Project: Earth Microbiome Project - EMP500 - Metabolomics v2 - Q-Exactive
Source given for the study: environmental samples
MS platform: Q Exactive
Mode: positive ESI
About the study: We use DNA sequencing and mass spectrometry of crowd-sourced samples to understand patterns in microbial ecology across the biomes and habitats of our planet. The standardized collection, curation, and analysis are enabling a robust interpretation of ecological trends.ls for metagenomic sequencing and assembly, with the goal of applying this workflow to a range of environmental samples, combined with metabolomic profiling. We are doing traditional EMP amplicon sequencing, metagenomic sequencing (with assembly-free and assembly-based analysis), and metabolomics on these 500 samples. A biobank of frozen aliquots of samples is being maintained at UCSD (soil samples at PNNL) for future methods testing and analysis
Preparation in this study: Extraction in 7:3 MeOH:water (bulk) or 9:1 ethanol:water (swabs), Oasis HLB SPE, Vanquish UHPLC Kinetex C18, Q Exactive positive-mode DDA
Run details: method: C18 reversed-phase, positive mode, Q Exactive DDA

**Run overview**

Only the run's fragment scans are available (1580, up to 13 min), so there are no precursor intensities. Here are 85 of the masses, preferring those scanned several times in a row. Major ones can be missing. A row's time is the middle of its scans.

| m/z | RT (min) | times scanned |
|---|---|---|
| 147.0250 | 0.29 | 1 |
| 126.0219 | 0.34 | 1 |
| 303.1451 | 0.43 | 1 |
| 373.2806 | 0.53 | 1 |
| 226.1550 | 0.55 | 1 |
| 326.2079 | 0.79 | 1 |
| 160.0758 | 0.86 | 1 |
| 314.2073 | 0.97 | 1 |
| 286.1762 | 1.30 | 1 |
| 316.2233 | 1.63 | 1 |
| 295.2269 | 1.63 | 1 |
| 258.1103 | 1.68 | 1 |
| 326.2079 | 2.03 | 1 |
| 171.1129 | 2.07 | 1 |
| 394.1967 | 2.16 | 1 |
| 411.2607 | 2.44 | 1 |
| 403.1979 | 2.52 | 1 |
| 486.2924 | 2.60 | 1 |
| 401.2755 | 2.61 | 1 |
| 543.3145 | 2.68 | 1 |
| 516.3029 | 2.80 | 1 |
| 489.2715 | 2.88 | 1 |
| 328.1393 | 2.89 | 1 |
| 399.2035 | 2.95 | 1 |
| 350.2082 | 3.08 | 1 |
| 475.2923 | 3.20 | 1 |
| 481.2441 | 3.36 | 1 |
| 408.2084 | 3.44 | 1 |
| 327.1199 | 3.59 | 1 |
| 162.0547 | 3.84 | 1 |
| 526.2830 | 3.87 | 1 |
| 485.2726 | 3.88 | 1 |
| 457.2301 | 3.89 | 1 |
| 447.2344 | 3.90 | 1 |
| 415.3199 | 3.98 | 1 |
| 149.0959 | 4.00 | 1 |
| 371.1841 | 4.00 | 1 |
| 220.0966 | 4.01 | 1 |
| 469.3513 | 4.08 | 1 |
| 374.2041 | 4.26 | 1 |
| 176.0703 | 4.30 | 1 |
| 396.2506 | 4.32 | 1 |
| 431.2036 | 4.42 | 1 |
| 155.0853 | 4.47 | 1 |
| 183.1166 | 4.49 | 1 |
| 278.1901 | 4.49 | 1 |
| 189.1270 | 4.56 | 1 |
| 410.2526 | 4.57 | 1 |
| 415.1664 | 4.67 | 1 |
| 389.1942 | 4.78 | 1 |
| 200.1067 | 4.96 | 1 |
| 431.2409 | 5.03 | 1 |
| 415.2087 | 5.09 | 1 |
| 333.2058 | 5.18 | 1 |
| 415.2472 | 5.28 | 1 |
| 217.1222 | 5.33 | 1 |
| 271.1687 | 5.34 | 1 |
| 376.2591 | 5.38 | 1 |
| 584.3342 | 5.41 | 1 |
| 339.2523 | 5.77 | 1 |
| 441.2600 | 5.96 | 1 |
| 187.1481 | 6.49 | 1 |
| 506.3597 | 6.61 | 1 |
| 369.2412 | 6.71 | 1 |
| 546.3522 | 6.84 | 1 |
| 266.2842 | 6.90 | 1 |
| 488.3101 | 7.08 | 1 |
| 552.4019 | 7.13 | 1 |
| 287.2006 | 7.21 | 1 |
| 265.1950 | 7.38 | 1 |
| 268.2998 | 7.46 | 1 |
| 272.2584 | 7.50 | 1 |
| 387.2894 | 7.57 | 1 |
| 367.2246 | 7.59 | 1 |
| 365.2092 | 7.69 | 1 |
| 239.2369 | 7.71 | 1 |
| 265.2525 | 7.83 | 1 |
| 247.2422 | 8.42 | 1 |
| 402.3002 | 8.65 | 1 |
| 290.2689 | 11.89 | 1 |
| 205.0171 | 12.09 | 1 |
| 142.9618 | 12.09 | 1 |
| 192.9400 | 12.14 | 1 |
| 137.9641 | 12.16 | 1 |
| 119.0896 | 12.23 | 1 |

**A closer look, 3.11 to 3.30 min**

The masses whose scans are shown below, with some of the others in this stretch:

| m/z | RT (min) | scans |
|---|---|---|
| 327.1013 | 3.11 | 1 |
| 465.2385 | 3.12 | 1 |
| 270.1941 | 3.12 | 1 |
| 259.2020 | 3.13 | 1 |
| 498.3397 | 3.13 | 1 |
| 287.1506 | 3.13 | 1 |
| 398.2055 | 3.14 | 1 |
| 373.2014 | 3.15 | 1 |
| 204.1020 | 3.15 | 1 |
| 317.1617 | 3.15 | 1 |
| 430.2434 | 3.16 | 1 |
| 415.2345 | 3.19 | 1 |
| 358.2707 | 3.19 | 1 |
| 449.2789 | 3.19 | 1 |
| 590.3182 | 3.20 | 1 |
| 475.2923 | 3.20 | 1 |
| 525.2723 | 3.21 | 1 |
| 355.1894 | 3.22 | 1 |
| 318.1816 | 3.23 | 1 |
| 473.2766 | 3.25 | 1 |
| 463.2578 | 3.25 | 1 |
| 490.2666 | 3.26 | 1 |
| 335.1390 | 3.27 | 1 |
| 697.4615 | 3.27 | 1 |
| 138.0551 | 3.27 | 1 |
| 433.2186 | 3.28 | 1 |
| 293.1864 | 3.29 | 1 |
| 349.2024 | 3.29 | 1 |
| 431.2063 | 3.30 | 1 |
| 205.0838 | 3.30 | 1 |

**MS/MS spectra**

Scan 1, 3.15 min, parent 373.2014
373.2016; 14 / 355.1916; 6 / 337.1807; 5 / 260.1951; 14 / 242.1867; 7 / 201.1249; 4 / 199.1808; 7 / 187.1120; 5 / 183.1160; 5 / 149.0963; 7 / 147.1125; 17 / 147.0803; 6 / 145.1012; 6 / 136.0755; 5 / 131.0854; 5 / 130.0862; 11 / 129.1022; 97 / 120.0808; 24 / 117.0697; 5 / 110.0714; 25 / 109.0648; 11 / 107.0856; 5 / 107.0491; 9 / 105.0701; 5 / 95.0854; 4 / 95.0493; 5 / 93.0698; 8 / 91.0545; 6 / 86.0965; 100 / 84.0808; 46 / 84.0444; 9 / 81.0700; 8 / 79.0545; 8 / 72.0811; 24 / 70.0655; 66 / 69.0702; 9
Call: Tentative formulas, best first: C15H29N6O3S+ 0.73. If right, neutral C15H28N6O3S, [M+H]+. Under C15H29N6O3S+: assigned ions: 355.1916 C15H27N6O2S+, 337.1807 C15H25N6OS+, 242.1867 C12H24N3O2+, 199.1808 C11H23N2O+, 149.0963 C10H13O+, 147.1125 C6H15N2O2+, 147.0803 C10H11O+, 145.1012 C11H13+, 136.0755 C8H10NO+, 131.0854 C10H11+, 130.0862 C6H12NO2+, 129.1022 C6H13N2O+, 120.0808 C8H10N+, 117.0697 C9H9+, 110.0714 C5H8N3+, 109.0648 C7H9O+, 107.0856 C8H11+, 107.0491 C7H7O+, 105.0701 C8H9+, 95.0854 C7H11+, 95.0493 C6H7O+, 93.0698 C7H9+, 91.0545 C7H7+, 86.0965 C5H12N+, 84.0808 C5H10N+, 84.0444 C4H6NO+, 81.0700 C6H9+, 79.0545 C6H7+, 72.0811 C4H10N+, 70.0655 C4H8N+, 69.0702 C5H9+.

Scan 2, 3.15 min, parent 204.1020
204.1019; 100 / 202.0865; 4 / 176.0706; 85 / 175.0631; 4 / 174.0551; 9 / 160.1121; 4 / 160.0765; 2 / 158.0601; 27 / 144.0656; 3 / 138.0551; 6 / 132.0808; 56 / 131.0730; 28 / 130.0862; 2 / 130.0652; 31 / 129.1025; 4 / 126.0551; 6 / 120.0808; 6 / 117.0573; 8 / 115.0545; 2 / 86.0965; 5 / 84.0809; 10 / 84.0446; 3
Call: Ion C12H14NO2+, likely [M+H]+ of C12H13NO2; structure open.
Peaks:
- m/z 84.0809 C5H10N+
- m/z 120.0808 C8H10N+ (C4H4O2 lost)
- m/z 126.0551 C6H8NO2+ (C6H6 lost)
- m/z 130.0652 C9H8N+ (C3H6O2 lost)
- m/z 131.0730 C9H9N+•
- m/z 132.0808 C9H10N+ (C3H4O2 lost)
- m/z 138.0551 C7H8NO2+ (C5H6 lost)
- m/z 158.0601 C10H8NO+ (C2H6O lost)
- m/z 160.1121 C11H14N+ (CO2 lost)
- m/z 174.0551 C10H8NO2+ (C2H6 lost)
- m/z 176.0706 C10H10NO2+ (C2H4 lost)
- m/z 204.1019 C12H14NO2+ precursor

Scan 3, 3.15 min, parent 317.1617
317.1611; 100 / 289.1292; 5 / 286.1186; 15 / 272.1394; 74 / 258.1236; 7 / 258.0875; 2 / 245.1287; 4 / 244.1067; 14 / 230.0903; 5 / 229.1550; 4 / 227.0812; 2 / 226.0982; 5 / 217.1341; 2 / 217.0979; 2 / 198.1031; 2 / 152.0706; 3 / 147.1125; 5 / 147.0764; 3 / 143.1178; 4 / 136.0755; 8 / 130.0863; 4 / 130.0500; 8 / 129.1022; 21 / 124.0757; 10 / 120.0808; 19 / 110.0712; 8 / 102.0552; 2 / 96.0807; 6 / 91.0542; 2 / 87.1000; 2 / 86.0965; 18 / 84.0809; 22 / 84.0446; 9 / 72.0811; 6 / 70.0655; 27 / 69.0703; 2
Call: Neutral losses: CH5N to 286.1186, CH3NO to 272.1394. Fragments with one fitting formula: 147.1125 C6H15N2O2+, 143.1178 C7H15N2O+, 136.0755 C8H10NO+, 130.0863 C6H12NO2+, 130.0500 C5H8NO3+, 129.1022 C6H13N2O+, 124.0757 C7H10NO+, 120.0808 C8H10N+, 110.0712 C5H8N3+, 96.0807 C6H10N+, 86.0965 C5H12N+, 84.0809 C5H10N+, 84.0446 C4H6NO+, 72.0811 C4H10N+, 70.0655 C4H8N+. Commonly read as 120.0808 (phenylalanine immonium), 86.0965 (leucine or isoleucine immonium), 84.0809 (lysine or pipecolate immonium), though other structures fit. Tentative formulas, best first: C16H21N4O3+ 0.09.

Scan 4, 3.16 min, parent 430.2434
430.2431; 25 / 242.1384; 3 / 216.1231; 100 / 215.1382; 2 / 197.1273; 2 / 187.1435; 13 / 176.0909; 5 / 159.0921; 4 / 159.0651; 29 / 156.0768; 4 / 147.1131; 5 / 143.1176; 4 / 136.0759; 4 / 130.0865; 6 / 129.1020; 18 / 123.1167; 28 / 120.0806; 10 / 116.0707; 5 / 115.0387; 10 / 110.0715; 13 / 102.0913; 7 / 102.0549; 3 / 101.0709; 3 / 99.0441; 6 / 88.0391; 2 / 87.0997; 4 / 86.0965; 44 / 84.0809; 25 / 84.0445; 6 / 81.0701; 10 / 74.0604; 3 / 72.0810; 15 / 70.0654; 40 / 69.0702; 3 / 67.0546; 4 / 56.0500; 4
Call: Tentative composition C21H36NO8+.
Chance of each structure for C21H35NO8 [M+H]+:
- CC1(C)CC(OC(=O)CCCC(=O)O)CC(C)(C)N1CCOC(=O)CCCC(=O)O (in silico), p=14%
- not listed, p=86%
Peaks:
- m/z 70.0654 C4H8N+
- m/z 72.0810 C4H10N+
- m/z 81.0701 C6H9+
- m/z 84.0445 C4H6NO+
- m/z 84.0809 C5H10N+
- m/z 86.0965 C5H12N+
- m/z 99.0441 C5H7O2+
- m/z 102.0913 C5H12NO+
- m/z 115.0387 C5H7O3+
- m/z 116.0707 C5H10NO2+
- m/z 120.0806 C8H10N+
- m/z 123.1167 C9H15+
- m/z 130.0865 C6H12NO2+
- m/z 159.0651 C7H11O4+
- m/z 176.0909 C7H14NO4+
- m/z 216.1231 C10H18NO4+
- m/z 430.2431 C21H36NO8+ precursor

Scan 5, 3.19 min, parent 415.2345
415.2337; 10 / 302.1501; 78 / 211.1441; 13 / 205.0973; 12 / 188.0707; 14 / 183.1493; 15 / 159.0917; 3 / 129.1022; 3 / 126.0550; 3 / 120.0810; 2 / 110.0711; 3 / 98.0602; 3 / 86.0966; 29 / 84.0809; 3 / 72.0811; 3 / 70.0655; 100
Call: Ion C22H31N4O4+, likely [M+H]+ of C22H30N4O4; structure open. Class: Carboxylic acids and derivatives.
Chance of each structure for C22H30N4O4 [M+H]+:
- CC(C)CC(N)C(=O)N1CCCC1C(=O)NC(Cc1c[nH]c2ccccc12)C(=O)O, p=17%
- CCC(C)C(N)C(=O)N1CCCC1C(=O)NC(Cc1c[nH]c2ccccc12)C(=O)O, p=6%
- not listed, p=77%
Peaks:
- m/z 70.0655 C4H8N+
- m/z 86.0966 C5H12N+
- m/z 183.1493 C10H19N2O+
- m/z 188.0707 C11H10NO2+
- m/z 205.0973 C11H13N2O2+
- m/z 211.1441 C11H19N2O2+
- m/z 302.1501 C16H20N3O3+
- m/z 415.2337 C22H31N4O4+ precursor

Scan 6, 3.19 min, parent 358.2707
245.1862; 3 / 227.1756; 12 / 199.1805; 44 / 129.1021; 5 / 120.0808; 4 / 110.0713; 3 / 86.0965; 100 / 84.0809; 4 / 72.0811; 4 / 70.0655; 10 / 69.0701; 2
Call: Ion C18H36N3O4+, likely [M+H]+ of C18H35N3O4; structure open.
Chance of each structure for C18H35N3O4 [M+H]+:
- Leu-leu-leu, CC(C)CC(N)C(=O)NC(CC(C)C)C(=O)NC(CC(C)C)C(=O)O, p=15%
- Ile-Ile-Ile, CCC(C)C(N)C(=O)NC(C(=O)NC(C(=O)O)C(C)CC)C(C)CC, p=4%
- not listed, p=81%
Peaks:
- m/z 70.0655 C4H8N+
- m/z 84.0809 C5H10N+
- m/z 86.0965 C5H12N+
- m/z 129.1021 C6H13N2O+
- m/z 199.1805 C11H23N2O+
- m/z 227.1756 C12H23N2O2+

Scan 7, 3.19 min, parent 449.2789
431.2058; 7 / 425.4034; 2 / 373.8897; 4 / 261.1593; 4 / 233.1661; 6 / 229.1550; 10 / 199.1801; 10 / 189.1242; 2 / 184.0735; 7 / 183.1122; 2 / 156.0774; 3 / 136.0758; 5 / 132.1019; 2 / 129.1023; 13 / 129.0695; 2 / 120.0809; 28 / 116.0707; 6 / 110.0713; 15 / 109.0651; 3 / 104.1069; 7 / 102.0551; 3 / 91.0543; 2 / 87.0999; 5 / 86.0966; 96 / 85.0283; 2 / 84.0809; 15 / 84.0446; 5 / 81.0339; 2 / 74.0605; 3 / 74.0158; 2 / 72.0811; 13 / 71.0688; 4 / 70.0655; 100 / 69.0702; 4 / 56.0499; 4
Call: Fragments with one fitting formula: 136.0758 C8H10NO+, 129.1023 C6H13N2O+, 120.0809 C8H10N+, 116.0707 C5H10NO2+, 110.0713 C5H8N3+, 104.1069 C5H14NO+, 86.0966 C5H12N+, 84.0809 C5H10N+, 84.0446 C4H6NO+, 72.0811 C4H10N+, 70.0655 C4H8N+. Commonly read as 120.0809 (phenylalanine immonium), 110.0713 (histidine immonium), 84.0809 (lysine or pipecolate immonium), though other structures fit. Tentative formulas, best first: C28H37N2O3+ 0.10; C20H41N4O5S+ 0.09.

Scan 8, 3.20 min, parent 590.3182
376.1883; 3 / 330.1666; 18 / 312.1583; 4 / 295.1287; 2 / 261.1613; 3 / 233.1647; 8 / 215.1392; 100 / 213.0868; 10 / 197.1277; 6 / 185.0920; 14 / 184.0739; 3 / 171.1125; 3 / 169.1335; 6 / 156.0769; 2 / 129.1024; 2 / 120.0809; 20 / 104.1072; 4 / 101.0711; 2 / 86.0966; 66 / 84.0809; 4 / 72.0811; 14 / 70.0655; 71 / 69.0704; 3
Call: Ion C29H44N5O8+, likely [M+H]+ of C29H43N5O8; structure open.
Chance of each structure for C29H43N5O8 [M+H]+:
- CCC(C)C(N)C(=O)NC(Cc1ccccc1)C(=O)NC(CC(=O)O)C(=O)N1CCCC1C(=O)NC(C(=O)O)C(C)C (in silico), p=14%
- not listed, p=86%
Peaks:
- m/z 70.0655 C4H8N+
- m/z 72.0811 C4H10N+
- m/z 86.0966 C5H12N+
- m/z 120.0809 C8H10N+
- m/z 169.1335 C9H17N2O+
- m/z 185.0920 C8H13N2O3+
- m/z 197.1277 C10H17N2O2+
- m/z 213.0868 C9H13N2O4+
- m/z 215.1392 C10H19N2O3+
- m/z 233.1647 C14H21N2O+
- m/z 330.1666 C14H24N3O6+

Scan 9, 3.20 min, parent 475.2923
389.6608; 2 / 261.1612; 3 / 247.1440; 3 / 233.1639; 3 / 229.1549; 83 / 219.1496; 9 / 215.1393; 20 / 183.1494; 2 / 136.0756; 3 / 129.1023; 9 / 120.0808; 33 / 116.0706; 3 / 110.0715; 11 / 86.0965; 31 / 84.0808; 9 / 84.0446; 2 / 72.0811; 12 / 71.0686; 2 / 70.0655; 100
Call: Composition C25H39N4O5+; not identified further.
Peaks:
- m/z 70.0655 C4H8N+
- m/z 72.0811 C4H10N+
- m/z 84.0808 C5H10N+
- m/z 86.0965 C5H12N+
- m/z 110.0715 C5H8N3+
- m/z 120.0808 C8H10N+
- m/z 129.1023 C6H13N2O+
- m/z 215.1393 C10H19N2O3+
- m/z 219.1496 C13H19N2O+
- m/z 229.1549 C11H21N2O3+

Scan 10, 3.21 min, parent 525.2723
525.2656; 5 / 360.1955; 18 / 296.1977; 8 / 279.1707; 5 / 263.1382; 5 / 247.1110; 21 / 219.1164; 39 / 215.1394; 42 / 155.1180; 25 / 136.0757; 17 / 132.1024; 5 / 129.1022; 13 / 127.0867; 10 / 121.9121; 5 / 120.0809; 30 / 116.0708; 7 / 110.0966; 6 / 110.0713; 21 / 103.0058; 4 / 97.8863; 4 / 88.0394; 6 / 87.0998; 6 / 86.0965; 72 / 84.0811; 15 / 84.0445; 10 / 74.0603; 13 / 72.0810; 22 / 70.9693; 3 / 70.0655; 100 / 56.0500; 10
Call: Fragments with one fitting formula: 155.1180 C8H15N2O+, 136.0757 C8H10NO+, 129.1022 C6H13N2O+, 127.0867 C6H11N2O+, 120.0809 C8H10N+, 116.0708 C5H10NO2+, 110.0966 C7H12N+, 110.0713 C5H8N3+, 88.0394 C3H6NO2+, 86.0965 C5H12N+, 84.0811 C5H10N+, 84.0445 C4H6NO+, 74.0603 C3H8NO+, 72.0810 C4H10N+, 70.0655 C4H8N+, 56.0500 C3H6N+. Commonly read as 136.0757 (tyrosine immonium), 120.0809 (phenylalanine immonium), 110.0713 (histidine immonium), though other structures fit.

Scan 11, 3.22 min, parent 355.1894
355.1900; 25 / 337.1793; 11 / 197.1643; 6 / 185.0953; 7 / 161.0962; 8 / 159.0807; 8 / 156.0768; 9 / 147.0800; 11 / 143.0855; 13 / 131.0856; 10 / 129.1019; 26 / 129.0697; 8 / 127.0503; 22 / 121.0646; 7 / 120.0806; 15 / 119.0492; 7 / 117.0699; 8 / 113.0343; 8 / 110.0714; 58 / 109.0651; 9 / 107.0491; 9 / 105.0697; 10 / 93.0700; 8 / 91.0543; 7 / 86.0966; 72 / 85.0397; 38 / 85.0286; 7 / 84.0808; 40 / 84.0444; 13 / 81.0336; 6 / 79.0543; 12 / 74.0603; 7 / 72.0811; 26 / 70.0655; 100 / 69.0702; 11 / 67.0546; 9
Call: Neutral losses: H2O to 337.1793. Fragments with one fitting formula: 156.0768 C6H10N3O2+, 143.0855 C11H11+, 131.0856 C10H11+, 129.1019 C6H13N2O+, 129.0697 C10H9+, 127.0503 C5H7N2O2+, 121.0646 C8H9O+, 120.0806 C8H10N+, 117.0699 C9H9+, 113.0343 C4H5N2O2+, 110.0714 C5H8N3+, 109.0651 C7H9O+, 107.0491 C7H7O+, 105.0697 C8H9+, 93.0700 C7H9+, 91.0543 C7H7+, 86.0966 C5H12N+, 85.0397 C3H5N2O+, 85.0286 C4H5O2+, 84.0808 C5H10N+, 84.0444 C4H6NO+, 81.0336 C5H5O+, 79.0543 C6H7+, 74.0603 C3H8NO+, 72.0811 C4H10N+, 70.0655 C4H8N+, 69.0702 C5H9+, 67.0546 C5H7+. Commonly read as 110.0714 (histidine immonium), 86.0966 (leucine or isoleucine immonium), 84.0808 (lysine or pipecolate immonium), though other structures fit. Tentative formulas, best first: C17H28ClN4O2+ 0.14.

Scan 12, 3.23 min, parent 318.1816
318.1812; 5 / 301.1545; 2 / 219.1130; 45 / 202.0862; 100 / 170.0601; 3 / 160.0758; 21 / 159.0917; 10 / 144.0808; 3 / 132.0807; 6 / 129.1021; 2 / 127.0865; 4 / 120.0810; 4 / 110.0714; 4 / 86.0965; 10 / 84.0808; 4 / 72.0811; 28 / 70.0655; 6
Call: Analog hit: Val-trp | CC(C)C(N)C(=O)NC(Cc1c[nH]c2ccccc12)C(=O)O | [M+H]+ | delta +14.0157 | +CH2. 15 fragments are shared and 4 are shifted. So [M+H]+ of C17H23N3O3. Most simply one more CH2 (methylated form or homolog), position undetermined. The link is tentative.
Peaks:
- m/z 70.0655 C4H8N+
- m/z 72.0811 C4H10N+
- m/z 84.0808 C5H10N+
- m/z 86.0965 C5H12N+
- m/z 110.0714 C5H8N3+
- m/z 120.0810 C8H10N+
- m/z 127.0865 C6H11N2O+
- m/z 129.1021 C6H13N2O+
- m/z 132.0807 C9H10N+
- m/z 144.0808 C10H10N+
- m/z 159.0917 C10H11N2+
- m/z 160.0758 C10H10NO+
- m/z 170.0601 C11H8NO+
- m/z 202.0862 C12H12NO2+
- m/z 219.1130 C12H15N2O2+ (C5H9NO lost)
- m/z 301.1545 C17H21N2O3+ (NH3 lost)
- m/z 318.1812 C17H24N3O3+ precursor

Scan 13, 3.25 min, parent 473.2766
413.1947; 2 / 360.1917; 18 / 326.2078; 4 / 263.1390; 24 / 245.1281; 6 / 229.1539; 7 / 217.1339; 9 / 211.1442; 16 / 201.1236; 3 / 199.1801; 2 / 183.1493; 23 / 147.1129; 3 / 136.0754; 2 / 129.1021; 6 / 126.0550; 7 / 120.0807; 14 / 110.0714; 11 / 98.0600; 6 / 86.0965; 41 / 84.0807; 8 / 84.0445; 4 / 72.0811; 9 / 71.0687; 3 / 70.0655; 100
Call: Ion C25H37N4O5+, likely [M+H]+ of C25H36N4O5; structure open. Class: Polypeptides.
Chance of each structure for C25H36N4O5 [M+H]+:
- CCC(C)C(N)C(=O)N1CCCC1C(=O)N1CCCC1C(=O)NC(Cc1ccccc1)C(=O)O (in silico), p=12%
- CC(C)CC(N)C(=O)N1CCCC1C(=O)N1CCCC1C(=O)NC(Cc1ccccc1)C(=O)O (in silico), p=6%
- not listed, p=82%
Peaks:
- m/z 70.0655 C4H8N+
- m/z 72.0811 C4H10N+
- m/z 84.0807 C5H10N+
- m/z 86.0965 C5H12N+
- m/z 98.0600 C5H8NO+
- m/z 110.0714 C5H8N3+
- m/z 120.0807 C8H10N+
- m/z 126.0550 C6H8NO2+
- m/z 129.1021 C6H13N2O+
- m/z 183.1493 C10H19N2O+
- m/z 211.1442 C11H19N2O2+
- m/z 217.1339 C13H17N2O+
- m/z 229.1539 C11H21N2O3+
- m/z 245.1281 C14H17N2O2+
- m/z 263.1390 C14H19N2O3+
- m/z 326.2078 C16H28N3O4+
- m/z 360.1917 C19H26N3O4+

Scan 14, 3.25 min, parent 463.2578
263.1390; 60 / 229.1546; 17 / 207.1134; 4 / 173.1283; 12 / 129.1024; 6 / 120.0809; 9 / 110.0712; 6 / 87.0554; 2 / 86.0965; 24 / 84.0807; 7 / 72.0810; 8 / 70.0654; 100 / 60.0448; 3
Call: Fragments with one fitting formula: 173.1283 C8H17N2O2+, 129.1024 C6H13N2O+, 120.0809 C8H10N+, 110.0712 C5H8N3+, 86.0965 C5H12N+, 84.0807 C5H10N+, 72.0810 C4H10N+, 70.0654 C4H8N+. Commonly read as 86.0965 (leucine or isoleucine immonium), 70.0654 (proline immonium), though other structures fit.

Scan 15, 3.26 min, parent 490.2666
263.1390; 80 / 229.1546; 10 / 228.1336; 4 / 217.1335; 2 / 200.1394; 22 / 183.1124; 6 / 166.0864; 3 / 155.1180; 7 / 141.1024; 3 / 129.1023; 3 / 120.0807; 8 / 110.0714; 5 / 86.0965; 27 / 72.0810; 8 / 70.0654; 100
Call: Composition C24H36N5O6+; not identified further.
Peaks:
- m/z 70.0654 C4H8N+
- m/z 72.0810 C4H10N+
- m/z 86.0965 C5H12N+
- m/z 110.0714 C5H8N3+
- m/z 120.0807 C8H10N+
- m/z 155.1180 C8H15N2O+
- m/z 183.1124 C9H15N2O2+
- m/z 200.1394 C9H18N3O2+
- m/z 229.1546 C11H21N2O3+
- m/z 263.1390 C14H19N2O3+

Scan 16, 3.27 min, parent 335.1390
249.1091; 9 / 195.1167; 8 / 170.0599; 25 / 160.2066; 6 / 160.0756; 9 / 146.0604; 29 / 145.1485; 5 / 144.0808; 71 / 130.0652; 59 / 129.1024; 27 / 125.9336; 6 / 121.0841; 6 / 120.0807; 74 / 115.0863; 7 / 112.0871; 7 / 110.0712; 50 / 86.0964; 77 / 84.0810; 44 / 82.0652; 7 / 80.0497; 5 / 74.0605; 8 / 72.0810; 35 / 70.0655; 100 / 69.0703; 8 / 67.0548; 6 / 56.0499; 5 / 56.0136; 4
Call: Tentative composition C20H19N2O3+.
Peaks:
- m/z 56.0136 C2H2NO+
- m/z 56.0499 C3H6N+
- m/z 67.0548 C5H7+
- m/z 69.0703 C5H9+
- m/z 70.0655 C4H8N+
- m/z 72.0810 C4H10N+
- m/z 74.0605 C3H8NO+
- m/z 80.0497 C5H6N+
- m/z 82.0652 C5H8N+
- m/z 84.0810 C5H10N+
- m/z 115.0863 C5H11N2O+
- m/z 120.0807 C8H10N+
- m/z 130.0652 C9H8N+
- m/z 144.0808 C10H10N+
- m/z 146.0604 C9H8NO+
- m/z 160.0756 C10H10NO+
- m/z 170.0599 C11H8NO+
- m/z 195.1167 C15H15+

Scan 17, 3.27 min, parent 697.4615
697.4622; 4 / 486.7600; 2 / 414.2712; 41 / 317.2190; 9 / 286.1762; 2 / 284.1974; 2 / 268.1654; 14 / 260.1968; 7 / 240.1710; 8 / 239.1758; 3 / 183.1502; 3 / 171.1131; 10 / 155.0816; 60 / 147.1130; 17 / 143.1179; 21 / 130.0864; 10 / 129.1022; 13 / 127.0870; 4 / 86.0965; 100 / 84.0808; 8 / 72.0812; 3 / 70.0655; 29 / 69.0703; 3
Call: Fragments with one fitting formula: 171.1131 C8H15N2O2+, 155.0816 C7H11N2O2+, 147.1130 C6H15N2O2+, 143.1179 C7H15N2O+, 130.0864 C6H12NO2+, 129.1022 C6H13N2O+, 86.0965 C5H12N+, 84.0808 C5H10N+, 70.0655 C4H8N+. Commonly read as 86.0965 (leucine or isoleucine immonium), 70.0655 (proline immonium), though other structures fit.

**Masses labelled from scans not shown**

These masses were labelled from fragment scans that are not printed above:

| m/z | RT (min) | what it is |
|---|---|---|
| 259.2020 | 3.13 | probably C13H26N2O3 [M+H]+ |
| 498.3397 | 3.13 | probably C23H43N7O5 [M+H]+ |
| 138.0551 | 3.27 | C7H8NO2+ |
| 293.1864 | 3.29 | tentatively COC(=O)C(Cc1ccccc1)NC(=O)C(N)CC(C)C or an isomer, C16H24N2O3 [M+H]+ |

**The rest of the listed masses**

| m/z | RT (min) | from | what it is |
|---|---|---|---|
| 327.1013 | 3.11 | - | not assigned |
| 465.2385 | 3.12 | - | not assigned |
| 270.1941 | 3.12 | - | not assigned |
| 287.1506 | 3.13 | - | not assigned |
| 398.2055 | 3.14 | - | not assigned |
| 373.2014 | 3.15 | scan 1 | not assigned |
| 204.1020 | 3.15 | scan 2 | probably C12H13NO2 [M+H]+ |
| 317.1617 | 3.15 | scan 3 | not assigned |
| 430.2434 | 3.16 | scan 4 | tentatively C21H36NO8+ |
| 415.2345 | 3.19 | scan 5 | probably C22H30N4O4 [M+H]+ |
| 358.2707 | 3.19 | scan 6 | probably C18H35N3O4 [M+H]+ |
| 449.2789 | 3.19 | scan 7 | not assigned |
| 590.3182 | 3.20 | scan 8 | probably C29H43N5O8 [M+H]+ |
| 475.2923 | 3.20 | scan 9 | C25H39N4O5+ |
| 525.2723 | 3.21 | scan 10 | not assigned |
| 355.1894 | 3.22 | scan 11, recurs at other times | not assigned (perhaps background, or a peak's tail) |
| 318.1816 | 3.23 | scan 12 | probably C17H23N3O3 [M+H]+ |
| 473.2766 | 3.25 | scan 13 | probably C25H36N4O5 [M+H]+ |
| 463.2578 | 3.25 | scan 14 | not assigned |
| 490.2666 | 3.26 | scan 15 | C24H36N5O6+ |
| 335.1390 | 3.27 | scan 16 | tentatively C20H19N2O3+ |
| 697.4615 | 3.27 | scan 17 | not assigned |
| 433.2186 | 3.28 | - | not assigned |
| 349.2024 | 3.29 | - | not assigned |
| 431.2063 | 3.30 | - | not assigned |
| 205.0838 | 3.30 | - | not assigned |